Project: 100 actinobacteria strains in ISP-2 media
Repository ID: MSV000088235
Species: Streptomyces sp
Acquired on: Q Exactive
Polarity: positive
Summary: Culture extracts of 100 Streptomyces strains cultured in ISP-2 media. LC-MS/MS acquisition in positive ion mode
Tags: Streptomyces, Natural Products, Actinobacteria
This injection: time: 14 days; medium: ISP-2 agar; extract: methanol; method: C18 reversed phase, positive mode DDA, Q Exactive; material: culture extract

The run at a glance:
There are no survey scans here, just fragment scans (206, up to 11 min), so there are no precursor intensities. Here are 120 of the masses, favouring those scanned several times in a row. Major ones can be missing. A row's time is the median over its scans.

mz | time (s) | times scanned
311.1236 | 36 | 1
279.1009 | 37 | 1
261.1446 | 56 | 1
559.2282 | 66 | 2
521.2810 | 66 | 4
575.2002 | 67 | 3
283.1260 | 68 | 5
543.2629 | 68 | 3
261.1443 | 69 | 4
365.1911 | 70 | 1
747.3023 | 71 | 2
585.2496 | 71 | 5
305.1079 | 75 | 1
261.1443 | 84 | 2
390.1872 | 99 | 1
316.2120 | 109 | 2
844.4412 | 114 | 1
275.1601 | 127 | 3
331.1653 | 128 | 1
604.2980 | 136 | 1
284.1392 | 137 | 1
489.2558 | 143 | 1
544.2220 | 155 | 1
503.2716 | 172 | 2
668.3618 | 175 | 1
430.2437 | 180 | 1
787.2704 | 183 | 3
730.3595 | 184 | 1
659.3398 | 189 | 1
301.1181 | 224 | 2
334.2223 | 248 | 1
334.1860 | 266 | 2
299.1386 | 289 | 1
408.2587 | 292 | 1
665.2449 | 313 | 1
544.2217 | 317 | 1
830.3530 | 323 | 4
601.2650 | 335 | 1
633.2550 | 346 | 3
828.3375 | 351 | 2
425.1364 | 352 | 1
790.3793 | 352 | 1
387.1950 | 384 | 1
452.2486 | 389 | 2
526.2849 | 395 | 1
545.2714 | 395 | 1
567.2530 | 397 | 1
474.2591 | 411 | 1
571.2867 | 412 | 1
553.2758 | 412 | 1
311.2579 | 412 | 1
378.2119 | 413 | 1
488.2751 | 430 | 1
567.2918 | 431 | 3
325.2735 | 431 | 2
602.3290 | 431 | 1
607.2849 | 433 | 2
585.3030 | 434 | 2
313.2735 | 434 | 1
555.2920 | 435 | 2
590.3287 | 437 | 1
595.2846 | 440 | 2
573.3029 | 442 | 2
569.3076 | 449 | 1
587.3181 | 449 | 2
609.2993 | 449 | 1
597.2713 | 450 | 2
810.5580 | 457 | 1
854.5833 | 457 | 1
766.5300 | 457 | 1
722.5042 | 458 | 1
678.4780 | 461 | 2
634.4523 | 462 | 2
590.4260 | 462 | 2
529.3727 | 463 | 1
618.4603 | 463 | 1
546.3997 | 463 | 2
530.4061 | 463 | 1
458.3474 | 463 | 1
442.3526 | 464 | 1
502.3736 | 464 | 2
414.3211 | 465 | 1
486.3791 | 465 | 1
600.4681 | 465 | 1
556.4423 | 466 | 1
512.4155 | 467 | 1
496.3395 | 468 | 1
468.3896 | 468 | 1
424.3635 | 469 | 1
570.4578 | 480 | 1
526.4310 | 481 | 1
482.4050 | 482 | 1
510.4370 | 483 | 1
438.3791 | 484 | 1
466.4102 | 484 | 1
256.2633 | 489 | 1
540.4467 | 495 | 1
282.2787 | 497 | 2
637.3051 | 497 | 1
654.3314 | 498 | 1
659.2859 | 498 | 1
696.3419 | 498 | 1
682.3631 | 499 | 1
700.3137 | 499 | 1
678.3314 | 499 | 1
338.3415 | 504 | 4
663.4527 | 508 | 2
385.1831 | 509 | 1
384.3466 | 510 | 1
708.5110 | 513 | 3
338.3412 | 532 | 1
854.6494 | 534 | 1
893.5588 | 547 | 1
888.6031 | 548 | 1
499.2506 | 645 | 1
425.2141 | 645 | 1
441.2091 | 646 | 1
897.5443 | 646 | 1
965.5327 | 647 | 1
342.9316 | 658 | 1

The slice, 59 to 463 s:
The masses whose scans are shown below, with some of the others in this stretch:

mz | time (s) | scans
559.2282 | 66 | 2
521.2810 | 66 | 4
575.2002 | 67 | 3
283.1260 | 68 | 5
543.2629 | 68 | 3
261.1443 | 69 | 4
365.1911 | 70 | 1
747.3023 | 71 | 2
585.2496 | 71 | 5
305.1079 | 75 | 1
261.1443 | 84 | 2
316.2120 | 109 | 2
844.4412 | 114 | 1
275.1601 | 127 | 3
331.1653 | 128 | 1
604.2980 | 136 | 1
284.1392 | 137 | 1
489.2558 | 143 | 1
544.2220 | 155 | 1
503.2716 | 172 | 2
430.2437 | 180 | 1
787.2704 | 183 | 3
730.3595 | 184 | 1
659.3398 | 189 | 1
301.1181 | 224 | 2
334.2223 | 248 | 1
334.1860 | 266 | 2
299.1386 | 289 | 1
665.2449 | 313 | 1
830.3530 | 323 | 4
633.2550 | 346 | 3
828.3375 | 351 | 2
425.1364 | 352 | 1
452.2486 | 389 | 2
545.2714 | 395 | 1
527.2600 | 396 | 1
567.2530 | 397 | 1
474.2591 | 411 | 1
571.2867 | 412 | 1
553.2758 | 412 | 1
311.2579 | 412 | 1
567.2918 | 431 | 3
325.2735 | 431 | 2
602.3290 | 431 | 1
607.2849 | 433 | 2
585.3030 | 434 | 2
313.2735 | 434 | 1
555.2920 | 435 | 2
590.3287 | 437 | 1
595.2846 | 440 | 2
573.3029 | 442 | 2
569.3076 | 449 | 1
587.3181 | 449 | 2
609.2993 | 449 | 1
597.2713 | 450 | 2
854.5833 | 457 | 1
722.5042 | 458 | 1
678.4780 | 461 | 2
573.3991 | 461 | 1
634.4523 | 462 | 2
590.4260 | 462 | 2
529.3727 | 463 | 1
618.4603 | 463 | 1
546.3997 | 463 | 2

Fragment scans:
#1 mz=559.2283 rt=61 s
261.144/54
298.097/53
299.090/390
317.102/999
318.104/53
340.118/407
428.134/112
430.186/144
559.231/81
Losses from the precursor: C5H7NO3 to 430.186. Candidate ion formulas, none certain: C28H35N2O10+, score 0.22.

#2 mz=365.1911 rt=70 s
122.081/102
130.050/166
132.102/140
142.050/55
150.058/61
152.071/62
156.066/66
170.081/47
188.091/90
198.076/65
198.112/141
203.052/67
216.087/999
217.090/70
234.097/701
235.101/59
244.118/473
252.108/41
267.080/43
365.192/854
By mass alone: 142.050 C6H8NO3+, 132.102 C6H14NO2+, 130.050 C5H8NO3+, 122.081 C4H12NO3+. Candidate ion formulas, none certain: C15H29N2O8+, score 0.28.

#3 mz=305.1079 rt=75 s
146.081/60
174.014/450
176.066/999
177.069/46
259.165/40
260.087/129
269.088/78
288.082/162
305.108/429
Losses from the precursor: NH3 to 288.082, CH3NO to 260.087, C5H7NO3 to 176.066. By mass alone: 146.081 C6H12NO3+. Candidate ion formulas, none certain: C14H17N4O2S+, score 0.12; C12H22N2O3PS+, score 0.09.

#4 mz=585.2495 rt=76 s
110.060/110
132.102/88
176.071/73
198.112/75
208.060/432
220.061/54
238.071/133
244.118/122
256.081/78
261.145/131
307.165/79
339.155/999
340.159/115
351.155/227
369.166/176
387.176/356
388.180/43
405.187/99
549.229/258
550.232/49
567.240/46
Ion C23H41N2O15+, likely [M+H]+ of C23H40N2O15; structure open. Estimated probability 0.76.
Annotated peaks: 567.240: C23H39N2O14+; 549.229: C23H37N2O13+; 405.187: C17H29N2O9+; 387.176: C17H27N2O8+; 307.165: C16H23N2O4+; 261.145: C11H21N2O5+; 256.081: C11H14NO6+; 244.118: C11H18NO5+; 238.071: C11H12NO5+; 220.061: C11H10NO4+; 208.060: C10H10NO4+; 198.112: C10H16NO3+; 176.071: C10H10NO2+; 132.102: C6H14NO2+; 110.060: C6H8NO+

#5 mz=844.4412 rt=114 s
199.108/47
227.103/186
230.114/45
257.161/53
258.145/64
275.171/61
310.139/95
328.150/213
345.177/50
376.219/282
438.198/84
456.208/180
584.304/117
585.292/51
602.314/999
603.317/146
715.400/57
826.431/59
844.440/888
Best ion formula, uncertain: C36H62N9O14+. Estimated probability 0.68.
Annotated peaks: 844.440: C36H62N9O14+ (precursor); 826.431: C36H60N9O13+; 715.400: C31H55N8O11+; 585.292: C29H45O12+; 257.161: C11H21N4O3+; 230.114: C9H16N3O4+; 227.103: C10H15N2O4+; 199.108: C9H15N2O3+

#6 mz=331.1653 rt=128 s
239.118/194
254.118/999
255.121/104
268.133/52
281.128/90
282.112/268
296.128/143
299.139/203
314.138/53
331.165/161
Ion C18H23N2O4+, likely [M+H]+ of C18H22N2O4; structure open. Estimated probability 0.82.
Annotated peaks: 331.165: C18H23N2O4+ (precursor); 314.138: C18H20NO4+; 299.139: C17H19N2O3+; 296.128: C18H18NO3+; 282.112: C17H16NO3+; 281.128: C17H17N2O2+; 268.133: C17H18NO2+; 254.118: C16H16NO2+; 239.118: C15H15N2O+

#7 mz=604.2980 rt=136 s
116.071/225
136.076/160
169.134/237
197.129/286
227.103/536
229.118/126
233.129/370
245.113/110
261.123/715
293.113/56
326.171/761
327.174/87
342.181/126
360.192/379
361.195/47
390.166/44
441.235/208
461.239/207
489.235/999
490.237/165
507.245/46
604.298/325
[M+H]+ of C29H41N5O9; probably beta-casochemotide-1, CC(C)C(NC(=O)C1CCCN1C(=O)C(N)Cc1ccc(O)cc1)C(=O)NC(CCC(=O)O)C(=O)N1CCCC1C(=O)O or a near isomer. Estimated probability 0.74. Likely class: Polypeptides.
Annotated peaks: 604.298: C29H42N5O9+ (precursor); 507.245: C24H35N4O8+; 489.235: C24H33N4O7+; 461.239: C23H33N4O6+; 441.235: C20H33N4O7+; 390.166: C19H24N3O6+; 360.192: C19H26N3O4+; 342.181: C19H24N3O3+; 326.171: C15H24N3O5+; 293.113: C14H17N2O5+; 261.123: C14H17N2O3+; 245.113: C10H17N2O5+; 233.129: C13H17N2O2+; 229.118: C10H17N2O4+; 227.103: C10H15N2O4+; 197.129: C10H17N2O2+; 169.134: C9H17N2O+; 136.076: C8H10NO+; 116.071: C5H10NO2+

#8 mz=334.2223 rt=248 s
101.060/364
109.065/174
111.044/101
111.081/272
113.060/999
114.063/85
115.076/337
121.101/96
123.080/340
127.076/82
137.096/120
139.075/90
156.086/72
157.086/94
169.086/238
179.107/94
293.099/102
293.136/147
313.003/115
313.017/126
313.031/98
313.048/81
Ion C16H32NO6+, likely [M+NH4]+ of C16H28O6; structure open. Estimated probability 0.84.
Annotated peaks: 179.107: C11H15O2+; 169.086: C9H13O3+; 157.086: C8H13O3+; 139.075: C8H11O2+; 137.096: C9H13O+; 127.076: C7H11O2+; 121.101: C9H13+; 115.076: C6H11O2+; 113.060: C6H9O2+; 111.081: C7H11O+; 111.044: C6H7O2+; 109.065: C7H9O+; 101.060: C5H9O2+

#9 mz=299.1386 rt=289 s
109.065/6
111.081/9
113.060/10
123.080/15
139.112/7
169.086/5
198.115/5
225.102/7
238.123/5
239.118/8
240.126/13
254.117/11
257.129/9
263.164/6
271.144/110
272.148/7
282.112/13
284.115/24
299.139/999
Likely metal adduct ion. Estimated probability 0.61.

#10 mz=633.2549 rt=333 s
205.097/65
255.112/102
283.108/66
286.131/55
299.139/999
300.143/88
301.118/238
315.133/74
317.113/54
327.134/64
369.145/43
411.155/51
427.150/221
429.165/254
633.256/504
Best ion formula, uncertain: C33H37N4O9+. Estimated probability 0.66.
Annotated peaks: 633.256: C33H37N4O9+ (precursor); 429.165: C22H25N2O7+; 427.150: C22H23N2O7+; 411.155: C22H23N2O6+; 369.145: C20H21N2O5+; 327.134: C18H19N2O4+; 317.113: C16H17N2O5+; 315.133: C17H19N2O4+; 301.118: C16H17N2O4+; 299.139: C17H19N2O3+; 283.108: C16H15N2O3+; 255.112: C15H15N2O2+; 205.097: C11H13N2O2+

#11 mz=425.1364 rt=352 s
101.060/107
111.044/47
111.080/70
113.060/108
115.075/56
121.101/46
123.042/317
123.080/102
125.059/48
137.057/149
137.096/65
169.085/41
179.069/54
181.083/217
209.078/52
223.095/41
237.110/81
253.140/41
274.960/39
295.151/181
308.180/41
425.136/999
Best ion formula, uncertain: C22H26KO6+. This ion alone may not settle the call.

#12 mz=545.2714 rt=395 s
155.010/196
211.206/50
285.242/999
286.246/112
Probably LPI 14:0, C23H45O12P, as [M+H]+. Estimated probability 0.78.
Annotated peaks: 285.242: C17H33O3+; 211.206: C14H27O+; 155.010: C3H8O5P+

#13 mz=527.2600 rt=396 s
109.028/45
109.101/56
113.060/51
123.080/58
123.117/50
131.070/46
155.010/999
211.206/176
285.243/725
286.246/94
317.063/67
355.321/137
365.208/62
Elutes with scan 12, and together they fit one molecule, C23H45O12P, as [M+H]+ there and [M+H-H2O]+ here. That would make the ion C23H44O11P+.
Annotated peaks: 365.208: C17H34O6P+; 317.063: C9H18O10P+; 285.243: C17H33O3+; 211.206: C14H27O+; 155.010: C3H8O5P+; 131.070: C6H11O3+; 123.117: C9H15+; 113.060: C6H9O2+; 109.101: C8H13+; 109.028: C6H5O2+

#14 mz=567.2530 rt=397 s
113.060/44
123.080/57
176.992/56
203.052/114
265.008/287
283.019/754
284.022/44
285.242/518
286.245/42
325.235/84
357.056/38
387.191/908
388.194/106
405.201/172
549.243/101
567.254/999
Appears at about the same time as scan 12, and together they fit one molecule, C23H45O12P, as [M+H]+ there and [M+Na]+ here. Tentatively the lipid LPI 14:0 (C23H45O12P, [M+Na]+). Estimated probability 0.53.
Annotated peaks: 567.254: C23H45NaO12P+ (precursor); 549.243: C23H43NaO11P+; 405.201: C17H35NaO7P+; 387.191: C17H33NaO6P+; 357.056: C9H19NaO11P+; 325.235: C17H34NaO4+; 285.242: C17H33O3+; 283.019: C6H13NaO9P+; 265.008: C6H11NaO8P+; 203.052: C6H12NaO6+; 176.992: C3H7NaO5P+; 113.060: C6H9O2+

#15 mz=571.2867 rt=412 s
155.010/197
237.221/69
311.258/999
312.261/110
Tentatively the lipid LPI 16:1 (C25H47O12P, [M+H]+). Estimated probability 0.64.
Annotated peaks: 311.258: C19H35O3+; 237.221: C16H29O+; 155.010: C3H8O5P+

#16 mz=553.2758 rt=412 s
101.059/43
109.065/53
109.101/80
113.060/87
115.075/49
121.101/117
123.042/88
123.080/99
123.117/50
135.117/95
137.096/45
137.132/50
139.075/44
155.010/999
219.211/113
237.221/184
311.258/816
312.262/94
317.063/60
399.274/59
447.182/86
Elutes with scan 15, and together they fit one molecule, C25H47O12P, as [M+H]+ there and [M+H-H2O]+ here. Probably LPI 16:1, C25H47O12P, as [M+H-H2O]+. Estimated probability 0.70.
Annotated peaks: 399.274: C22H39O6+; 317.063: C9H18O10P+; 311.258: C19H35O3+; 237.221: C16H29O+; 219.211: C16H27+; 155.010: C3H8O5P+; 139.075: C8H11O2+; 137.132: C10H17+; 137.096: C9H13O+; 135.117: C10H15+; 123.117: C9H15+; 121.101: C9H13+; 115.075: C6H11O2+; 113.060: C6H9O2+; 109.101: C8H13+; 109.065: C7H9O+; 101.059: C5H9O2+

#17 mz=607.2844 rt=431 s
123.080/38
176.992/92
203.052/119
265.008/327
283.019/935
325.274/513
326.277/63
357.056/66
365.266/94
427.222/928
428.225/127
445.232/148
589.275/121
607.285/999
Tentatively the lipid LPI 17:1 (C26H49O12P, [M+Na]+). Estimated probability 0.55.
Annotated peaks: 607.285: C26H49NaO12P+ (precursor); 589.275: C26H47NaO11P+; 445.232: C20H39NaO7P+; 427.222: C20H37NaO6P+; 365.266: C20H38NaO4+; 357.056: C9H19NaO11P+; 325.274: C20H37O3+; 283.019: C6H13NaO9P+; 265.008: C6H11NaO8P+; 203.052: C6H12NaO6+; 176.992: C3H7NaO5P+

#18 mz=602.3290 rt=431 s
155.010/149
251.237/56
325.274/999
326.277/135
Appears at about the same time as scan 17, and the two masses fit one molecule, C26H49O12P, as [M+Na]+ there and [M+NH4]+ here. Probably LPI 17:1, C26H49O12P, as [M+NH4]+. Estimated probability 0.80.
Annotated peaks: 325.274: C20H37O3+; 251.237: C17H31O+; 155.010: C3H8O5P+

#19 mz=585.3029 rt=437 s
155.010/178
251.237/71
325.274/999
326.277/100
Elutes with scan 18, and the two masses fit one molecule, C26H49O12P, as [M+NH4]+ there and [M+H]+ here. Tentatively the lipid LPI 17:1 (C26H49O12P, [M+H]+). Estimated probability 0.70.
Annotated peaks: 325.274: C20H37O3+; 251.237: C17H31O+; 155.010: C3H8O5P+

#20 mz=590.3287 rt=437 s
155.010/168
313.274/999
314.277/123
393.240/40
Probably LPI 16:0, C25H49O12P, as [M+NH4]+. Estimated probability 0.78.
Annotated peaks: 393.240: C19H38O6P+; 313.274: C19H37O3+; 155.010: C3H8O5P+

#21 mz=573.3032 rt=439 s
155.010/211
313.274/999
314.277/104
Appears at about the same time as scan 20, and the two masses fit one molecule, C25H49O12P, as [M+NH4]+ there and [M+H]+ here. Probably LPI 16:0, C25H49O12P, as [M+H]+. Estimated probability 0.90.
Annotated peaks: 313.274: C19H37O3+; 155.010: C3H8O5P+

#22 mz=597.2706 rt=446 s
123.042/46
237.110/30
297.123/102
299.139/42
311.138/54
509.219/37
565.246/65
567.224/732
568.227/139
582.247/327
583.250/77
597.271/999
Best ion formula, uncertain: C34H37N4O6+. Estimated probability 0.53.
Annotated peaks: 597.271: C34H37N4O6+ (precursor); 582.247: C33H34N4O6+•; 567.224: C32H31N4O6+; 565.246: C33H33N4O5+; 509.219: C30H29N4O4+; 311.138: C18H19N2O3+; 299.139: C17H19N2O3+; 297.123: C17H17N2O3+

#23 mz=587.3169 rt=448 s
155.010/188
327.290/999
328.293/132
Tentatively the lipid LPI 17:0 (C26H51O12P, [M+H]+). Estimated probability 0.60.
Annotated peaks: 327.290: C20H39O3+; 155.010: C3H8O5P+

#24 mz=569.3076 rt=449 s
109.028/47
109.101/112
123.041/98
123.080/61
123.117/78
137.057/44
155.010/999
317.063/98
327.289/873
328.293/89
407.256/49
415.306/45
Tentatively the lipid LPI 17:0 (C26H51O12P, [M+H-H2O]+). Estimated probability 0.61.
Annotated peaks: 415.306: C23H43O6+; 407.256: C20H40O6P+; 327.289: C20H39O3+; 317.063: C9H18O10P+; 155.010: C3H8O5P+; 123.117: C9H15+; 109.101: C8H13+; 109.028: C6H5O2+

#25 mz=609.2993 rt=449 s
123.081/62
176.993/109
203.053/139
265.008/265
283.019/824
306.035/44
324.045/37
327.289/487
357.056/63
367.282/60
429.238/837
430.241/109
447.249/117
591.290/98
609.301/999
Appears at about the same time as scan 23, and together they fit one molecule, C26H51O12P, as [M+H]+ there and [M+Na]+ here. The ion is then C26H51NaO12P+.
Annotated peaks: 609.301: C26H51NaO12P+ (precursor); 591.290: C26H49NaO11P+; 447.249: C20H41NaO7P+; 429.238: C20H39NaO6P+; 367.282: C20H40NaO4+; 327.289: C20H39O3+; 283.019: C6H13NaO9P+; 265.008: C6H11NaO8P+; 203.053: C6H12NaO6+; 176.993: C3H7NaO5P+

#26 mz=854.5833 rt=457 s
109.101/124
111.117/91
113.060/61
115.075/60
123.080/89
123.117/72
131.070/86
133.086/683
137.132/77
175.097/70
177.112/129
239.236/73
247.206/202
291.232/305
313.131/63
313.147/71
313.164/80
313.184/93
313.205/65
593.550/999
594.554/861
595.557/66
[M+NH4]+ of C43H80O15; best candidate, uncertain: CCCCCCCCCc1ccc(OCCOCCOCCOCCOCCOCCOCCOCCOCCOCCOCCOCCOCCOCCO)cc1. Estimated probability 0.69.
Structure candidates for C43H80O15 [M+NH4]+, most likely first: CCCCCCCCCc1ccc(OCCOCCOCCOCCOCCOCCOCCOCCOCCOCCOCCOCCOCCOCCO)cc1 69%; not listed 31%
Annotated peaks: 593.550: C38H73O4+; 313.164: C16H25O6+; 291.232: C19H31O2+; 247.206: C17H27O+; 239.236: C16H31O+; 177.112: C8H17O4+; 175.097: C8H15O4+; 137.132: C10H17+; 133.086: C6H13O3+; 131.070: C6H11O3+; 123.117: C9H15+; 115.075: C6H11O2+; 113.060: C6H9O2+; 111.117: C8H15+; 109.101: C8H13+

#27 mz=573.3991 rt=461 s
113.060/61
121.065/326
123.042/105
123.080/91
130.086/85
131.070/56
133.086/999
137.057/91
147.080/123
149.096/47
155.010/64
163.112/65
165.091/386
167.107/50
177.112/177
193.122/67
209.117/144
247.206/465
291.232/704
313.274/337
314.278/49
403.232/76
Tentatively CCCCCCCCCc1ccc(OCCOCCOCCOCCOCCOCCOCCOCCO)cc1 or a related isomer (C31H56O9, [M+H]+). Estimated probability 0.51.
Structure candidates for C31H56O9 [M+H]+, most likely first: CCCCCCCCCc1ccc(OCCOCCOCCOCCOCCOCCOCCOCCO)cc1 36%; not listed 64%
Annotated peaks: 403.232: C20H35O8+; 313.274: C19H37O3+; 291.232: C19H31O2+; 247.206: C17H27O+; 209.117: C12H17O3+; 193.122: C12H17O2+; 167.107: C10H15O2+; 165.091: C10H13O2+; 163.112: C11H15O+; 149.096: C10H13O+; 147.080: C10H11O+; 131.070: C6H11O3+; 121.065: C8H9O+; 113.060: C6H9O2+

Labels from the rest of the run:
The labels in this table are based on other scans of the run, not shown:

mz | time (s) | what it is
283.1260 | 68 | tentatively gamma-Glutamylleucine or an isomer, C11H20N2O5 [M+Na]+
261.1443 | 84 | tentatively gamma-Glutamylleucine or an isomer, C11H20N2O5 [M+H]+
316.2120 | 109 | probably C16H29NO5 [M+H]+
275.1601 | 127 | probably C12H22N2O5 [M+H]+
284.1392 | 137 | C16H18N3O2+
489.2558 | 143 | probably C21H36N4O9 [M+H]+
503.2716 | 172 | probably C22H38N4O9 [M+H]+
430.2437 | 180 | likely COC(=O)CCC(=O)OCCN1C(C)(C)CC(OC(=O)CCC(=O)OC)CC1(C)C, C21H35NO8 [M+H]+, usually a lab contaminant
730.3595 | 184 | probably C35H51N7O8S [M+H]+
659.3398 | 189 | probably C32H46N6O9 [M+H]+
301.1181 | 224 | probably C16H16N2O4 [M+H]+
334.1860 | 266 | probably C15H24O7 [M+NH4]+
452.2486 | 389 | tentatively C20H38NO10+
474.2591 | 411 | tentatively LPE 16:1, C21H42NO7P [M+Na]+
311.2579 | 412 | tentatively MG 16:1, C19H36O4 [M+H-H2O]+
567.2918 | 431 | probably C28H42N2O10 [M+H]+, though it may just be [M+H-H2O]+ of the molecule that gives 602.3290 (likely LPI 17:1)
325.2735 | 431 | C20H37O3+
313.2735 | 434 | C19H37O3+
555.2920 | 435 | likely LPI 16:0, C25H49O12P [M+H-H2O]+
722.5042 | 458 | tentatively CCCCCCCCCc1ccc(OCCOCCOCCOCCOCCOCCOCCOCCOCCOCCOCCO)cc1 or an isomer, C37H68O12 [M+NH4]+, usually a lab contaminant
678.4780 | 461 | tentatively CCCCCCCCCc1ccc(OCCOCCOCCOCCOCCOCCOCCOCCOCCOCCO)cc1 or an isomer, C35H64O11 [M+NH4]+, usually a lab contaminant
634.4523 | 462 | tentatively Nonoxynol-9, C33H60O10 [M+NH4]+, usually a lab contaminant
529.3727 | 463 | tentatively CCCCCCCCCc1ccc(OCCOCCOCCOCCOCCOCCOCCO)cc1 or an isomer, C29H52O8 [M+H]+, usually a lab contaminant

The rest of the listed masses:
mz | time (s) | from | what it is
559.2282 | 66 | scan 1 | no label
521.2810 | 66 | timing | probably [2M+H]+ of the molecule that gives 283.1260 (tentatively gamma-Glutamylleucine or an isomer)
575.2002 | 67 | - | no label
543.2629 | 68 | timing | probably [2M+Na]+ of the molecule that gives 283.1260 (tentatively gamma-Glutamylleucine or an isomer)
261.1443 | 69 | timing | probably [M+H]+ of the molecule that gives 283.1260 (tentatively gamma-Glutamylleucine or an isomer)
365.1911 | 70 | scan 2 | no label
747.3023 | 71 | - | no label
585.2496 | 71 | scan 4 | probably C23H40N2O15 [M+H]+
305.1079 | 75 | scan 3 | no label
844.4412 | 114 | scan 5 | tentatively C36H62N9O14+
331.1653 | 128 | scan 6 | probably C18H22N2O4 [M+H]+
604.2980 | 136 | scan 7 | likely beta-casochemotide-1 or an isomer, C29H41N5O9 [M+H]+
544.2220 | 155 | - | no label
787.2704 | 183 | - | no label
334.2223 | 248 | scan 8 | probably C16H28O6 [M+NH4]+
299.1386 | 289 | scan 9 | probably a metal adduct ion
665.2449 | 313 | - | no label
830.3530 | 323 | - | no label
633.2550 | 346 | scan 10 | tentatively C33H37N4O9+
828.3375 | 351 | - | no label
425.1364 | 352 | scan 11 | tentatively C22H26KO6+
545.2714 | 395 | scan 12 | likely LPI 14:0, C23H45O12P [M+H]+
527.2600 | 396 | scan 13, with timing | probably [M+H-H2O]+ of the molecule that gives 545.2714 (likely LPI 14:0)
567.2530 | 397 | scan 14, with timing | probably [M+Na]+ of the molecule that gives 545.2714 (likely LPI 14:0)
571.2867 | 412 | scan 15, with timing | probably [M+H]+ of the molecule that gives 553.2758 (likely LPI 16:1)
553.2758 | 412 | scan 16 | likely LPI 16:1, C25H47O12P [M+H-H2O]+
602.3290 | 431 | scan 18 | likely LPI 17:1, C26H49O12P [M+NH4]+
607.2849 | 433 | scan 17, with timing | probably [M+Na]+ of the molecule that gives 602.3290 (likely LPI 17:1)
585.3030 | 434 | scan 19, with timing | probably [M+H]+ of the molecule that gives 602.3290 (likely LPI 17:1)
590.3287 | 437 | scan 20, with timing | probably [M+NH4]+ of the molecule that gives 573.3029 (likely LPI 16:0)
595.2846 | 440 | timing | probably [M+Na]+ of the molecule that gives 573.3029 (likely LPI 16:0)
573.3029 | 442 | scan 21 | likely LPI 16:0, C25H49O12P [M+H]+
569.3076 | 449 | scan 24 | tentatively LPI 17:0, C26H51O12P [M+H-H2O]+
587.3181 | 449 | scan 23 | tentatively LPI 17:0, C26H51O12P [M+H]+
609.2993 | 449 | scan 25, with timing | probably [M+Na]+ of the molecule that gives 587.3181 (tentatively LPI 17:0)
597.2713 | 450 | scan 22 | tentatively C34H37N4O6+
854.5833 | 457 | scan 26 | tentatively CCCCCCCCCc1ccc(OCCOCCOCCOCCOCCOCCOCCOCCOCCOCCOCCOCCOCCOCCO)cc1, C43H80O15 [M+NH4]+, usually a lab contaminant
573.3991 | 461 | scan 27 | tentatively CCCCCCCCCc1ccc(OCCOCCOCCOCCOCCOCCOCCOCCO)cc1 or an isomer, C31H56O9 [M+H]+, usually a lab contaminant
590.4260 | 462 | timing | probably [M+NH4]+ of the molecule that gives 573.3991 (tentatively CCCCCCCCCc1ccc(OCCOCCOCCOCCOCCOCCOCCOCCO)cc1 or an isomer), usually a lab contaminant
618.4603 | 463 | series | likely an ethoxylated polymer, in a series with steps of C2H4O
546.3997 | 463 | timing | probably [M+NH4]+ of the molecule that gives 529.3727 (tentatively CCCCCCCCCc1ccc(OCCOCCOCCOCCOCCOCCOCCO)cc1 or an isomer), usually a lab contaminant

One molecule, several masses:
- At 68 s, 4 masses probably come from one molecule, tentatively gamma-Glutamylleucine or an isomer (C11H20N2O5): 283.1260 [M+Na]+, 261.1443 [M+H]+, 521.2810 [2M+H]+ and 543.2629 [2M+Na]+.
- At 395 s, 3 masses probably come from one molecule, likely LPI 14:0 (C23H45O12P): 545.2714 [M+H]+, 567.2530 [M+Na]+ and 527.2600 [M+H-H2O]+.
- At 412 s, 2 masses probably come from one molecule, likely LPI 16:1 (C25H47O12P): 553.2758 [M+H-H2O]+ and 571.2867 [M+H]+.
- At 431 s, 3 masses probably come from one molecule, likely LPI 17:1 (C26H49O12P): 602.3290 [M+NH4]+, 585.3030 [M+H]+ and 607.2849 [M+Na]+.
- At 442 s, 3 masses probably come from one molecule, likely LPI 16:0 (C25H49O12P): 573.3029 [M+H]+, 595.2846 [M+Na]+ and 590.3287 [M+NH4]+.
- At 449 s, 2 masses probably come from one molecule, tentatively LPI 17:0 (C26H51O12P): 587.3181 [M+H]+ and 609.2993 [M+Na]+.
- At 461 s, 2 masses probably come from one molecule, tentatively CCCCCCCCCc1ccc(OCCOCCOCCOCCOCCOCCOCCOCCO)cc1 or an isomer (C31H56O9), usually a lab contaminant: 573.3991 [M+H]+ and 590.4260 [M+NH4]+.
- At 463 s, 2 masses probably come from one molecule, tentatively CCCCCCCCCc1ccc(OCCOCCOCCOCCOCCOCCOCCO)cc1 or an isomer (C29H52O8), usually a lab contaminant: 529.3727 [M+H]+ and 546.3997 [M+NH4]+.